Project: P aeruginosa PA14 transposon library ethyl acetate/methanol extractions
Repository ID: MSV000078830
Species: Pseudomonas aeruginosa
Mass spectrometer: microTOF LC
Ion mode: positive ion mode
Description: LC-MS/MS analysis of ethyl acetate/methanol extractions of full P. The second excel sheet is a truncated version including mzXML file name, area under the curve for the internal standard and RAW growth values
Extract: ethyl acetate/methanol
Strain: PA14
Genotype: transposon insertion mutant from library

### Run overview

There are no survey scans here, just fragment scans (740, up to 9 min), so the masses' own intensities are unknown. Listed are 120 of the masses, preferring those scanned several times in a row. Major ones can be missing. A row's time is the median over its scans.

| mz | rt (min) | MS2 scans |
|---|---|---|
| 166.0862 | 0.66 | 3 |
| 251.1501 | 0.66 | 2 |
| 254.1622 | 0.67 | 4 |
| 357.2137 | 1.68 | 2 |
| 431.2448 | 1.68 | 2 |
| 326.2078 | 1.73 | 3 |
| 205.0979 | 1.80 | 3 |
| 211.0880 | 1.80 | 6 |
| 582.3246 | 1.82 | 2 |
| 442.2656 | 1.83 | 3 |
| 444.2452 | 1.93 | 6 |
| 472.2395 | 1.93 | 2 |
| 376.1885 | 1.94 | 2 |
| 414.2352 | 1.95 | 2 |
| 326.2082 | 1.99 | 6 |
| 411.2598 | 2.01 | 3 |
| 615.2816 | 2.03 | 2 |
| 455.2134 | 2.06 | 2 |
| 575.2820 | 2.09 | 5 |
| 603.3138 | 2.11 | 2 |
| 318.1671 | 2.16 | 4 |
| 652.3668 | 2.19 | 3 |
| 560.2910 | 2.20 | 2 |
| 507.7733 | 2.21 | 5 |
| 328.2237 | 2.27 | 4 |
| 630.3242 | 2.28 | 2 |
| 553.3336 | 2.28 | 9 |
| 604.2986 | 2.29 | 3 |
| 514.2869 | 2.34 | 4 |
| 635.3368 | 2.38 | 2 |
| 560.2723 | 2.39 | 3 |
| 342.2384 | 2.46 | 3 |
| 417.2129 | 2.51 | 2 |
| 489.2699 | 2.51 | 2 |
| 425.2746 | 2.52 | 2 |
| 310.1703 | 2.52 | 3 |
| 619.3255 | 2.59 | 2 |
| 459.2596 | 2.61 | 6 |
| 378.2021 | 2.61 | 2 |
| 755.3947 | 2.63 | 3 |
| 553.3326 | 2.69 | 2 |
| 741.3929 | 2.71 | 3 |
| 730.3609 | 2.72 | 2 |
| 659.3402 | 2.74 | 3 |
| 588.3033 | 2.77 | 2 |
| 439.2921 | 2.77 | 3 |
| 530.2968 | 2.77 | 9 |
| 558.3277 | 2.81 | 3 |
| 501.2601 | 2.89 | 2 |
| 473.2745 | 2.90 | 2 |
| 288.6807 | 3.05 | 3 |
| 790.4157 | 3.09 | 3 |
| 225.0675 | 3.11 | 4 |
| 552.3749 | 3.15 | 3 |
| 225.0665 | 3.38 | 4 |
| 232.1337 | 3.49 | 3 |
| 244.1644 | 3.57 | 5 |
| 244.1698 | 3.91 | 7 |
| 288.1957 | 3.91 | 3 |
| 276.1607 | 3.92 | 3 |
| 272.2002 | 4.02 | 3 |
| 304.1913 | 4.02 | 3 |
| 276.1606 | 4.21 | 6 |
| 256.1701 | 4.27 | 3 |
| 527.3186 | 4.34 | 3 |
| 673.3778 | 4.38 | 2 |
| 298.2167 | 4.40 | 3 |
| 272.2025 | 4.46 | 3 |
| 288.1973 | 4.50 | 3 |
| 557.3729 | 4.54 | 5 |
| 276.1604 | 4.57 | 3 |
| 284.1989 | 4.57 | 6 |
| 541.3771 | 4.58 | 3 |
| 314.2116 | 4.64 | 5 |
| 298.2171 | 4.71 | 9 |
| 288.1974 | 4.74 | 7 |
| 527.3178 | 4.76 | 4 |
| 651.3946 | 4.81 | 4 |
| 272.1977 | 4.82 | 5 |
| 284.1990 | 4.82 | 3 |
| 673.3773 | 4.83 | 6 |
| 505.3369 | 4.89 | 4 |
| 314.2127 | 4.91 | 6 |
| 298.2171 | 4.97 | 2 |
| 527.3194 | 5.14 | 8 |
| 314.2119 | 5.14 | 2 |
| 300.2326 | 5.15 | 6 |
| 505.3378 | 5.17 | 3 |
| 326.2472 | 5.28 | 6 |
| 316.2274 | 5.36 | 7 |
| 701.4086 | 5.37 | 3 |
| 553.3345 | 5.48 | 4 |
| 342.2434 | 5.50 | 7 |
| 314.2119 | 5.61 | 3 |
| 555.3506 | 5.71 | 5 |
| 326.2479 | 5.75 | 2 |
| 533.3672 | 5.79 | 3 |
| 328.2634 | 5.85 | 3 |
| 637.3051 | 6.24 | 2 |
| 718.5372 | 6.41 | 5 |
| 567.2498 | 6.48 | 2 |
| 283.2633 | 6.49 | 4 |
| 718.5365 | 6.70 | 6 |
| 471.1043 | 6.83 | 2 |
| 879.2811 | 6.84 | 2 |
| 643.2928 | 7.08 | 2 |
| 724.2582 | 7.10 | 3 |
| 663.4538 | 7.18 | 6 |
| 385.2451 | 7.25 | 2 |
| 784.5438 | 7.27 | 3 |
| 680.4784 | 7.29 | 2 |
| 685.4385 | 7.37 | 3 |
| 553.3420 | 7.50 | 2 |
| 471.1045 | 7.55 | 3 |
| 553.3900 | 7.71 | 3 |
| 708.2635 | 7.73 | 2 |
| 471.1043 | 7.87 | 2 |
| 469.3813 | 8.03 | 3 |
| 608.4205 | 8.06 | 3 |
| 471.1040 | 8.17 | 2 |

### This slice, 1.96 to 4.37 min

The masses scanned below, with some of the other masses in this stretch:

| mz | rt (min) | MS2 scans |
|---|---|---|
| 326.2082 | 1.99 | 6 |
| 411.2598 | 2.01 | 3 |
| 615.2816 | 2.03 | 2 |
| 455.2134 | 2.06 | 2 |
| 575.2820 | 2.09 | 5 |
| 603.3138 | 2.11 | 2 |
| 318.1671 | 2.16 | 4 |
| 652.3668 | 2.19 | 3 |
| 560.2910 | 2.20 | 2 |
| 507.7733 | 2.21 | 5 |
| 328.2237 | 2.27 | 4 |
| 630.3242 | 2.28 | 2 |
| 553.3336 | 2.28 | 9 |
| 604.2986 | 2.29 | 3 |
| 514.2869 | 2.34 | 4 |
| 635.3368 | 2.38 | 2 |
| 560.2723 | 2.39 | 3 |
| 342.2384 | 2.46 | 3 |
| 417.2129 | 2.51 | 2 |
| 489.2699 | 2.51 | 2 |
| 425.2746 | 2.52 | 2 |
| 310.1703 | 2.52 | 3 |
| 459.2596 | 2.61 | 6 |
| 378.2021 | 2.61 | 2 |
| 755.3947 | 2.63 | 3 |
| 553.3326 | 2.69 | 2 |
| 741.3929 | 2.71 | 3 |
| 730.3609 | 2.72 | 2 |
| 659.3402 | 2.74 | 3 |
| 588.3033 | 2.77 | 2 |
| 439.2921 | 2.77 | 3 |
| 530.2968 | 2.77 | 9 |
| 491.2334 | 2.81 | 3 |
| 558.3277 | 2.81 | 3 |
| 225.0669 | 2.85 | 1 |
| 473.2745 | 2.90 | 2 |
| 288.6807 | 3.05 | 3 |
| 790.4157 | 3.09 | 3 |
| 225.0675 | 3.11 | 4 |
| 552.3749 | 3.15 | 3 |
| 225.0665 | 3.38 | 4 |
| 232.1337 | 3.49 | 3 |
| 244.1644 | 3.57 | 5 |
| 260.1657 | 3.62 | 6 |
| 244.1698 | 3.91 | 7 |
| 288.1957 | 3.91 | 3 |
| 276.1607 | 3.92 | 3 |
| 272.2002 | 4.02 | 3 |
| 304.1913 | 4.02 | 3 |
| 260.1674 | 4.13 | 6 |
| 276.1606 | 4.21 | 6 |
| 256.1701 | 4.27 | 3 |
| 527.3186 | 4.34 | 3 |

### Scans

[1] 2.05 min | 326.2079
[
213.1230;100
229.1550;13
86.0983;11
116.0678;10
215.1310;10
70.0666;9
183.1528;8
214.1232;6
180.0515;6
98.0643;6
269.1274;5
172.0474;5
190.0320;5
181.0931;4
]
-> Likely formula C16H27N3O4 ([M+H]+, ion C16H28N3O4+).
Candidates for C16H27N3O4 [M+H]+, with the chance of each:
  Ile-Pro-Pro, CCC(C)C(N)C(=O)N1CCCC1C(=O)N1CCCC1C(=O)O, p=31%
  Leu-Pro-Pro, CC(C)CC(N)C(=O)N1CCCC1C(=O)N1CCCC1C(=O)O, p=26%
  other, p=43%
Fragment ions:
  70.0666: C4H8N+
  213.1230: C10H17N2O3+
  214.1232: C14H16NO+
  229.1550: C11H21N2O3+ (C5H7NO lost)

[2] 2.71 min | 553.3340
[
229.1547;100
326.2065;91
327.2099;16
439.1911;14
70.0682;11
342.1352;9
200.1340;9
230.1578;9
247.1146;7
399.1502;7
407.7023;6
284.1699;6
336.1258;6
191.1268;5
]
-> Tentatively CCC(C)C(NC(=O)C(N)CC(N)=O)C(=O)N1CCCC1C(=O)N1CCCC1C(=O)NC(CC(C)C)C(=O)O or a related isomer (C26H44N6O7, [M+H]+). A better scan would help confirm this.
Candidates for C26H44N6O7 [M+H]+, with the chance of each:
  CCC(C)C(NC(=O)C(N)CC(N)=O)C(=O)N1CCCC1C(=O)N1CCCC1C(=O)NC(CC(C)C)C(=O)O, p=28%
  CCC(C)C(NC(=O)C1CCCN1C(=O)C1CCCN1C(=O)C(NC(=O)C(N)CC(N)=O)C(C)CC)C(=O)O (in silico), p=8%
  other, p=64%
Fragment ions:
  229.1547: C11H21N2O3+
  439.1911: C18H27N6O7+

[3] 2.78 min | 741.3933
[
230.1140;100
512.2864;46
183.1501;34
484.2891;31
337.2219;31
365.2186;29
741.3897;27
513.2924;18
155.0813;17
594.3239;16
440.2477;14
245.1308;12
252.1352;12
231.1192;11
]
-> Tentatively CCC(C)C(NC(=O)C1CCCN1C(=O)CNC(=O)C1CCCN1C(=O)C(N)Cc1ccccc1)C(=O)N1CCCC1C(=O)NC(CC(N)=O)C(=O)O or a related isomer (C36H52N8O9, [M+H]+).
Fragment ions:
  155.0813: C7H11N2O2+
  183.1501: C10H19N2O+
  252.1352: C12H18N3O3+
  741.3897: C36H53N8O9+ precursor

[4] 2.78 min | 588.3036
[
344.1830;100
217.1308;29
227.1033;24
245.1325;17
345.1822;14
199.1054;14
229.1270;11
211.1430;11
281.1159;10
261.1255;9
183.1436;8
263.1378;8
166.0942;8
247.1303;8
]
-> Likely formula C29H41N5O8 ([M+H]+, ion C29H42N5O8+). A better scan would help confirm this.
Fragment ions:
  211.1430: C11H19N2O2+
  217.1308: C8H17N4O3+
  227.1033: C10H15N2O4+
  229.1270: C9H17N4O3+
  245.1325: C19H17+

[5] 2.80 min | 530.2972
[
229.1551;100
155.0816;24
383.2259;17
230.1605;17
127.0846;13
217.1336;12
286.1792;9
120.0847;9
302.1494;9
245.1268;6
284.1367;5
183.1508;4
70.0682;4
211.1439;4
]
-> Tentatively CCC(C)C(NC(=O)C1CCCN1C(=O)C(Cc1ccccc1)NC(=O)C1CCCN1C(=O)CN)C(=O)O or a related isomer (C27H39N5O6, [M+H]+).
Candidates for C27H39N5O6 [M+H]+, with the chance of each:
  CCC(C)C(NC(=O)C1CCCN1C(=O)C(Cc1ccccc1)NC(=O)C1CCCN1C(=O)CN)C(=O)O, p=22%
  CC(C)CC(NC(=O)C1CCCN1C(=O)C(Cc1ccccc1)NC(=O)C1CCCN1C(=O)CN)C(=O)O, p=17%
  CCC(C)C(NC(=O)C1CCCN1C(=O)C(Cc1ccccc1)NC(=O)CNC(=O)C1CCCN1)C(=O)O (in silico), p=3%
  other, p=58%
Fragment ions:
  155.0816: C7H11N2O2+
  183.1508: C10H19N2O+
  217.1336: C13H17N2O+
  229.1551: C11H21N2O3+

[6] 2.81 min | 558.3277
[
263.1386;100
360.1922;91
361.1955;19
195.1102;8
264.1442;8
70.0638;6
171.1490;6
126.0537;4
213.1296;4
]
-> Likely CC(C)C(N)C(=O)NC(C(=O)N1CCCC1C(=O)N1CCCC1C(=O)NC(Cc1ccccc1)C(=O)O)C(C)C or a close isomer (C29H43N5O6, [M+H]+).
Fragment ions:
  70.0638: C4H8N+
  171.1490: C9H19N2O+
  263.1386: C14H19N2O3+
  360.1922: C19H26N3O4+

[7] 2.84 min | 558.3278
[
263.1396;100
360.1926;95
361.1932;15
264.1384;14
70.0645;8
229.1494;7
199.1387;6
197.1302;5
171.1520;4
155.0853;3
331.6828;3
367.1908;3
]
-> Likely CC(C)C(N)C(=O)NC(C(=O)N1CCCC1C(=O)N1CCCC1C(=O)NC(Cc1ccccc1)C(=O)O)C(C)C or a close isomer (C29H43N5O6, [M+H]+).
Fragment ions:
  70.0645: C4H8N+
  263.1396: C14H19N2O3+
  264.1384: C18H18NO+
  360.1926: C19H26N3O4+

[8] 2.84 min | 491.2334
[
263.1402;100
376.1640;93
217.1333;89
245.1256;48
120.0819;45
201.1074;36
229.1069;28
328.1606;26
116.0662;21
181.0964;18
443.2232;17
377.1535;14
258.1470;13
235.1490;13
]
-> Best ion formula, uncertain: C24H35N4O5S+.
Fragment ions:
  120.0819: C8H10N+
  181.0964: C9H13N2O2+
  201.1074: C9H17N2OS+
  217.1333: C13H17N2O+
  376.1640: C22H22N3O3+
  377.1535: C19H25N2O4S+

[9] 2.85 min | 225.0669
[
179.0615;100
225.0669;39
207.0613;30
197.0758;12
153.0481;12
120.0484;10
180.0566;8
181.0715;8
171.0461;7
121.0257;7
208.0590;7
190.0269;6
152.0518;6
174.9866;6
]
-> Likely phenazine-1-carboxylic acid, O=C(O)c1cccc2nc3ccccc3nc12 (C13H8N2O2, [M+H]+). A better scan would help confirm this.
Candidates for C13H8N2O2 [M+H]+, with the chance of each:
  phenazine-1-carboxylic acid, O=C(O)c1cccc2nc3ccccc3nc12, p=85%
  other, p=15%
Fragment ions:
  179.0615: C12H7N2+ (CH2O2 lost)
  225.0669: C13H9N2O2+ precursor

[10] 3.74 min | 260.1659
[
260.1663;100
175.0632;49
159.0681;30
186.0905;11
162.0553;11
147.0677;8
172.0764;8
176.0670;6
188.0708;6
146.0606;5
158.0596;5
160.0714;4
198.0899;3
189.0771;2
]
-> Reads as calcium adduct ion (CaC15H26N+).

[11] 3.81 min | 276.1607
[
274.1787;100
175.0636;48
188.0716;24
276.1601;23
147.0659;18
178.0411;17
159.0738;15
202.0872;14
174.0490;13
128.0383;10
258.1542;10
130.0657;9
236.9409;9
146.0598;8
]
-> Best ion formula, uncertain: C16H22NO3+. A better scan would help confirm this. Much of the strong signal is not assigned to this ion.

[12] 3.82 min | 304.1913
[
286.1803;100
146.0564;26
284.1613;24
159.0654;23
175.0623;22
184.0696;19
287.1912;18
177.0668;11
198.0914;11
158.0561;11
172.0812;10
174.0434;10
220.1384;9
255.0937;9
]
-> Composition C18H26NO3+; not identified further. A better scan would help confirm this. Much of the strong signal is not assigned to this ion.

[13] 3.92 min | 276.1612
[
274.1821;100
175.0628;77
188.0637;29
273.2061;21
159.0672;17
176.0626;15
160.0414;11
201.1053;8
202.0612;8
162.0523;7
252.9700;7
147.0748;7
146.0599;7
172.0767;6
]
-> Likely formula C16H21NO3 ([M+H]+, ion C16H22NO3+). Much of the strong signal is not assigned to this ion.

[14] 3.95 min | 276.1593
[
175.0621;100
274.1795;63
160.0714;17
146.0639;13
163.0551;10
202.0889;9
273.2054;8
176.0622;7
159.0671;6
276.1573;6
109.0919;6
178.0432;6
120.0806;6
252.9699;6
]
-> Best ion formula, uncertain: C16H22NO3+.
Fragment ions:
  120.0806: C8H10N+
  163.0551: C13H7+
  276.1573: C16H22NO3+ precursor

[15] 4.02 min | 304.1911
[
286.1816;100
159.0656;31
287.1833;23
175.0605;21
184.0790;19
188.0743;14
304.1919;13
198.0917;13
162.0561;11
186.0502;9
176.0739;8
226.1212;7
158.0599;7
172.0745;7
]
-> Composition C18H26NO3+; not identified further.

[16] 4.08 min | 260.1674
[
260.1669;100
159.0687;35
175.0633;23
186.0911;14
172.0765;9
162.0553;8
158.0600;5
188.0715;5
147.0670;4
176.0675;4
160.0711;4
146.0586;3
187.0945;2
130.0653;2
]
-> Reads as calcium adduct ion (CaC15H26N+).

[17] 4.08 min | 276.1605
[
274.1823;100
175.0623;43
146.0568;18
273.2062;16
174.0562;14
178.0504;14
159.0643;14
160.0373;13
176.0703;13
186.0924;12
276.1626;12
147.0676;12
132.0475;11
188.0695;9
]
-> Likely formula C16H21NO3 ([M+H]+, ion C16H22NO3+). Much of the strong signal is not assigned to this ion.

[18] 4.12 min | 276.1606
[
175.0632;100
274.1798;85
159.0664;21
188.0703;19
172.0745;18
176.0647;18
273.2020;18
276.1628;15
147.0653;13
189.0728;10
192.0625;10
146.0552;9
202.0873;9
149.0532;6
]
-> Likely formula C16H21NO3 ([M+H]+, ion C16H22NO3+). A better scan would help confirm this.
Candidates, with the chance of each:
  2-heptyl-1,3-dihydroxyquinolin-4-one, CCCCCCCc1c(O)c(=O)c2ccccc2n1O as [M+H]+, p=13%
  1-hydroxy-2-(7-hydroxyheptyl)quinolin-1-ium-4-ol, OCCCCCCCc1cc(O)c2ccccc2[n+]1O as [M+H]+, p=10%
  3-hydroxy-2-(7-hydroxyheptyl)-1H-quinolin-4-one, OCCCCCCCc1nc2ccccc2c(O)c1O as [M+H]+ (in silico), p=9%
  other, p=68%
Fragment ions:
  172.0745: C11H10NO+
  188.0703: C11H10NO2+ (C5H12O lost)
  202.0873: C12H12NO2+ (C4H10O lost)

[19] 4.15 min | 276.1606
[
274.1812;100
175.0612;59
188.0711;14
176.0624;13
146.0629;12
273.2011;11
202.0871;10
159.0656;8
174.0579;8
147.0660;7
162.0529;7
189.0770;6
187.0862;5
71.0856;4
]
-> Composition C16H22NO3+; not identified further. A better scan would help confirm this. Much of the strong signal is not assigned to this ion.

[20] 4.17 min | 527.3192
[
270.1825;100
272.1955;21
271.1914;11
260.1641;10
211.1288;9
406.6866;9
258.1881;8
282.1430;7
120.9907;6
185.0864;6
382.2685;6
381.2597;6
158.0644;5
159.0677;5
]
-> Tentatively Rha-C10-C10, CCCCCCCC(CC(=O)O)OC(=O)CC(CCCCCCC)OC1OC(C)C(O)C(O)C1O or a related isomer (C26H48O9, [M+Na]+).
Fragment ions:
  211.1288: C10H20NaO3+
  271.1914: C15H27O4+
  381.2597: C20H38NaO5+

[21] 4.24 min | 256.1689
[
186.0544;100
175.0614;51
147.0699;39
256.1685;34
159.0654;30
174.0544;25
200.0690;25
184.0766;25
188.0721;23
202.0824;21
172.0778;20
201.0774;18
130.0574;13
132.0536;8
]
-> Best ion formula, uncertain: C17H22NO+. A better scan would help confirm this. Much of the strong signal is not assigned to this ion.

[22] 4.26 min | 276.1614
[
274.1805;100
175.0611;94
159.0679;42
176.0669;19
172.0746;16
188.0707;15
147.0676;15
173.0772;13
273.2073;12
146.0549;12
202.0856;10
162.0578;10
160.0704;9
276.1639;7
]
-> Likely formula C16H21NO3 ([M+H]+, ion C16H22NO3+). A better scan would help confirm this.
Candidates, with the chance of each:
  2-heptyl-1,3-dihydroxyquinolin-4-one, CCCCCCCc1c(O)c(=O)c2ccccc2n1O as [M+H]+, p=13%
  1-hydroxy-2-(7-hydroxyheptyl)quinolin-1-ium-4-ol, OCCCCCCCc1cc(O)c2ccccc2[n+]1O as [M+H]+, p=10%
  3-hydroxy-2-(7-hydroxyheptyl)-1H-quinolin-4-one, OCCCCCCCc1nc2ccccc2c(O)c1O as [M+H]+ (in silico), p=9%
  other, p=68%
Fragment ions:
  172.0746: C11H10NO+
  188.0707: C11H10NO2+ (C5H12O lost)
  202.0856: C12H12NO2+ (C4H10O lost)

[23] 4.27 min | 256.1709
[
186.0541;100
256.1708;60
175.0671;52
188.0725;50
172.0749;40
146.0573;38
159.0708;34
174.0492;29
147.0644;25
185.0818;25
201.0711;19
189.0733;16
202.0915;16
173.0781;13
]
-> Reads as calcium adduct ion (CaC13H28O2+).

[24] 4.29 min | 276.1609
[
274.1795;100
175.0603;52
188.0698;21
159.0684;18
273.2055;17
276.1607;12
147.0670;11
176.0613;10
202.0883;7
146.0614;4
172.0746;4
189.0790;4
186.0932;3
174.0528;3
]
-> Likely formula C16H21NO3 ([M+H]+, ion C16H22NO3+). Much of the strong signal is not assigned to this ion.

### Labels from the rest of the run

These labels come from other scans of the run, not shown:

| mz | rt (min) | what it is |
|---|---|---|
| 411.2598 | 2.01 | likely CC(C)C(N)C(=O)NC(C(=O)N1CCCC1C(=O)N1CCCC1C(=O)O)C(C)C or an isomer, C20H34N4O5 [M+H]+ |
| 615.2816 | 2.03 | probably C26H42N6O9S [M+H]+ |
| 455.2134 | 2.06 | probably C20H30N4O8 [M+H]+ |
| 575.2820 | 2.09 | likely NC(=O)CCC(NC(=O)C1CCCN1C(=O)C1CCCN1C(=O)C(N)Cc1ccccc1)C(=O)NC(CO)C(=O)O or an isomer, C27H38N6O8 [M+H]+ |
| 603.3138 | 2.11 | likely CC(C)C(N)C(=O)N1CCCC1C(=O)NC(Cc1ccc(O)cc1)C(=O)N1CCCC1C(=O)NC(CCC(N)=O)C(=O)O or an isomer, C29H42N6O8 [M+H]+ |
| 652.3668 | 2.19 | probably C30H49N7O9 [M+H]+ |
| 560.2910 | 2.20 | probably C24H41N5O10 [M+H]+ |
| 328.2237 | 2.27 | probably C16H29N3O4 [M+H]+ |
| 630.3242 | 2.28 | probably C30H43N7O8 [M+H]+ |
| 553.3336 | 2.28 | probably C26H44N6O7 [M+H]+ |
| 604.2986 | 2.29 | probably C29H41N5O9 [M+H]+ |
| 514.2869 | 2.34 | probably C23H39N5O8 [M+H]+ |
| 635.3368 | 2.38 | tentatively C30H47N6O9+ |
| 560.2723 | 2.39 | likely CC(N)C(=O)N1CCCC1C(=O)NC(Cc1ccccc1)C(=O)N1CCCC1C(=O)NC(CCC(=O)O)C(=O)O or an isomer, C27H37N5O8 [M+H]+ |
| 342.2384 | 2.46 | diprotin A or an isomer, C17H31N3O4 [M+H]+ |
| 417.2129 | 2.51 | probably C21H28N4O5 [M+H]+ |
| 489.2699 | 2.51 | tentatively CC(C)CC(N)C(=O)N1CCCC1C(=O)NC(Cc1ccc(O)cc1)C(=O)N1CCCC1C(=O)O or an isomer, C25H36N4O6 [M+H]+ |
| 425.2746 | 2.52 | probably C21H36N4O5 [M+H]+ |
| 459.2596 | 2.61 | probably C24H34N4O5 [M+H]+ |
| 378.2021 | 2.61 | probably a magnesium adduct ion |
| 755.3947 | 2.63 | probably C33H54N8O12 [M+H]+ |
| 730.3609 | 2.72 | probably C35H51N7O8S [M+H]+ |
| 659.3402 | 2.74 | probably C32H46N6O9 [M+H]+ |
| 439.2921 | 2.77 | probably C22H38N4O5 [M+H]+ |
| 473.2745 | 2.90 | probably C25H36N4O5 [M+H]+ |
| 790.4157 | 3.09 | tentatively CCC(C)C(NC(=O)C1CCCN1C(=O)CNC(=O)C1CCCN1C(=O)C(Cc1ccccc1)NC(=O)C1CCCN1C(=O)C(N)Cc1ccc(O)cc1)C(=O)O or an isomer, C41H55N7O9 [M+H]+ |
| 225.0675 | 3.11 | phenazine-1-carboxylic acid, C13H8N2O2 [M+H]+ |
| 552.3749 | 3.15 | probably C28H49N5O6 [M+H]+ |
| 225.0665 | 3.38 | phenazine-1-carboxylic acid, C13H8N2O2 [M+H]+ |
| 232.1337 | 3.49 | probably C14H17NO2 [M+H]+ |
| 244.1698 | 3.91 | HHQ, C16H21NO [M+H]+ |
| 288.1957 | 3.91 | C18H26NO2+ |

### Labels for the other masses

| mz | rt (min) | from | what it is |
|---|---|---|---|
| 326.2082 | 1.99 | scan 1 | probably C16H27N3O4 [M+H]+ |
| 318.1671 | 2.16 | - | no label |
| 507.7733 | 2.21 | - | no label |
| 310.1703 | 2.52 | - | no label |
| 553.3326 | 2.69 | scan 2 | tentatively CCC(C)C(NC(=O)C(N)CC(N)=O)C(=O)N1CCCC1C(=O)N1CCCC1C(=O)NC(CC(C)C)C(=O)O or an isomer, C26H44N6O7 [M+H]+ |
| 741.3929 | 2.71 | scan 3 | tentatively CCC(C)C(NC(=O)C1CCCN1C(=O)CNC(=O)C1CCCN1C(=O)C(N)Cc1ccccc1)C(=O)N1CCCC1C(=O)NC(CC(N)=O)C(=O)O or an isomer, C36H52N8O9 [M+H]+ |
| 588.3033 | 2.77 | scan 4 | probably C29H41N5O8 [M+H]+ |
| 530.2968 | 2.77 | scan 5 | tentatively CCC(C)C(NC(=O)C1CCCN1C(=O)C(Cc1ccccc1)NC(=O)C1CCCN1C(=O)CN)C(=O)O or an isomer, C27H39N5O6 [M+H]+ |
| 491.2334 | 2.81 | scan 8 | tentatively C24H35N4O5S+ |
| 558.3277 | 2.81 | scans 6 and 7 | likely CC(C)C(N)C(=O)NC(C(=O)N1CCCC1C(=O)N1CCCC1C(=O)NC(Cc1ccccc1)C(=O)O)C(C)C or an isomer, C29H43N5O6 [M+H]+ |
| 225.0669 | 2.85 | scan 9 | likely phenazine-1-carboxylic acid, C13H8N2O2 [M+H]+ |
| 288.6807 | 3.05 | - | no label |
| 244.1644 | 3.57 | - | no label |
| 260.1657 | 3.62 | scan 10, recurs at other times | probably a calcium adduct ion (perhaps background, or a peak's tail) |
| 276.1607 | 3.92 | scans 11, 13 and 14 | probably C16H21NO3 [M+H]+ (the spectrum may be mixed) |
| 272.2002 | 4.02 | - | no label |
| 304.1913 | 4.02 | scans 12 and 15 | probably C18H26NO3+ (the spectrum may be mixed) |
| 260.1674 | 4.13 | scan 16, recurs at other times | probably a calcium adduct ion (perhaps background, or a peak's tail) |
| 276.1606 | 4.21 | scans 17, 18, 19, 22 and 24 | probably C16H21NO3 [M+H]+ (the spectrum may be mixed) |
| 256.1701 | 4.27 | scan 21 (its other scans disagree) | tentatively C17H22NO+ (the spectrum may be mixed) |
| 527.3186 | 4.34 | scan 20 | tentatively Rha-C10-C10 or an isomer, C26H48O9 [M+Na]+ |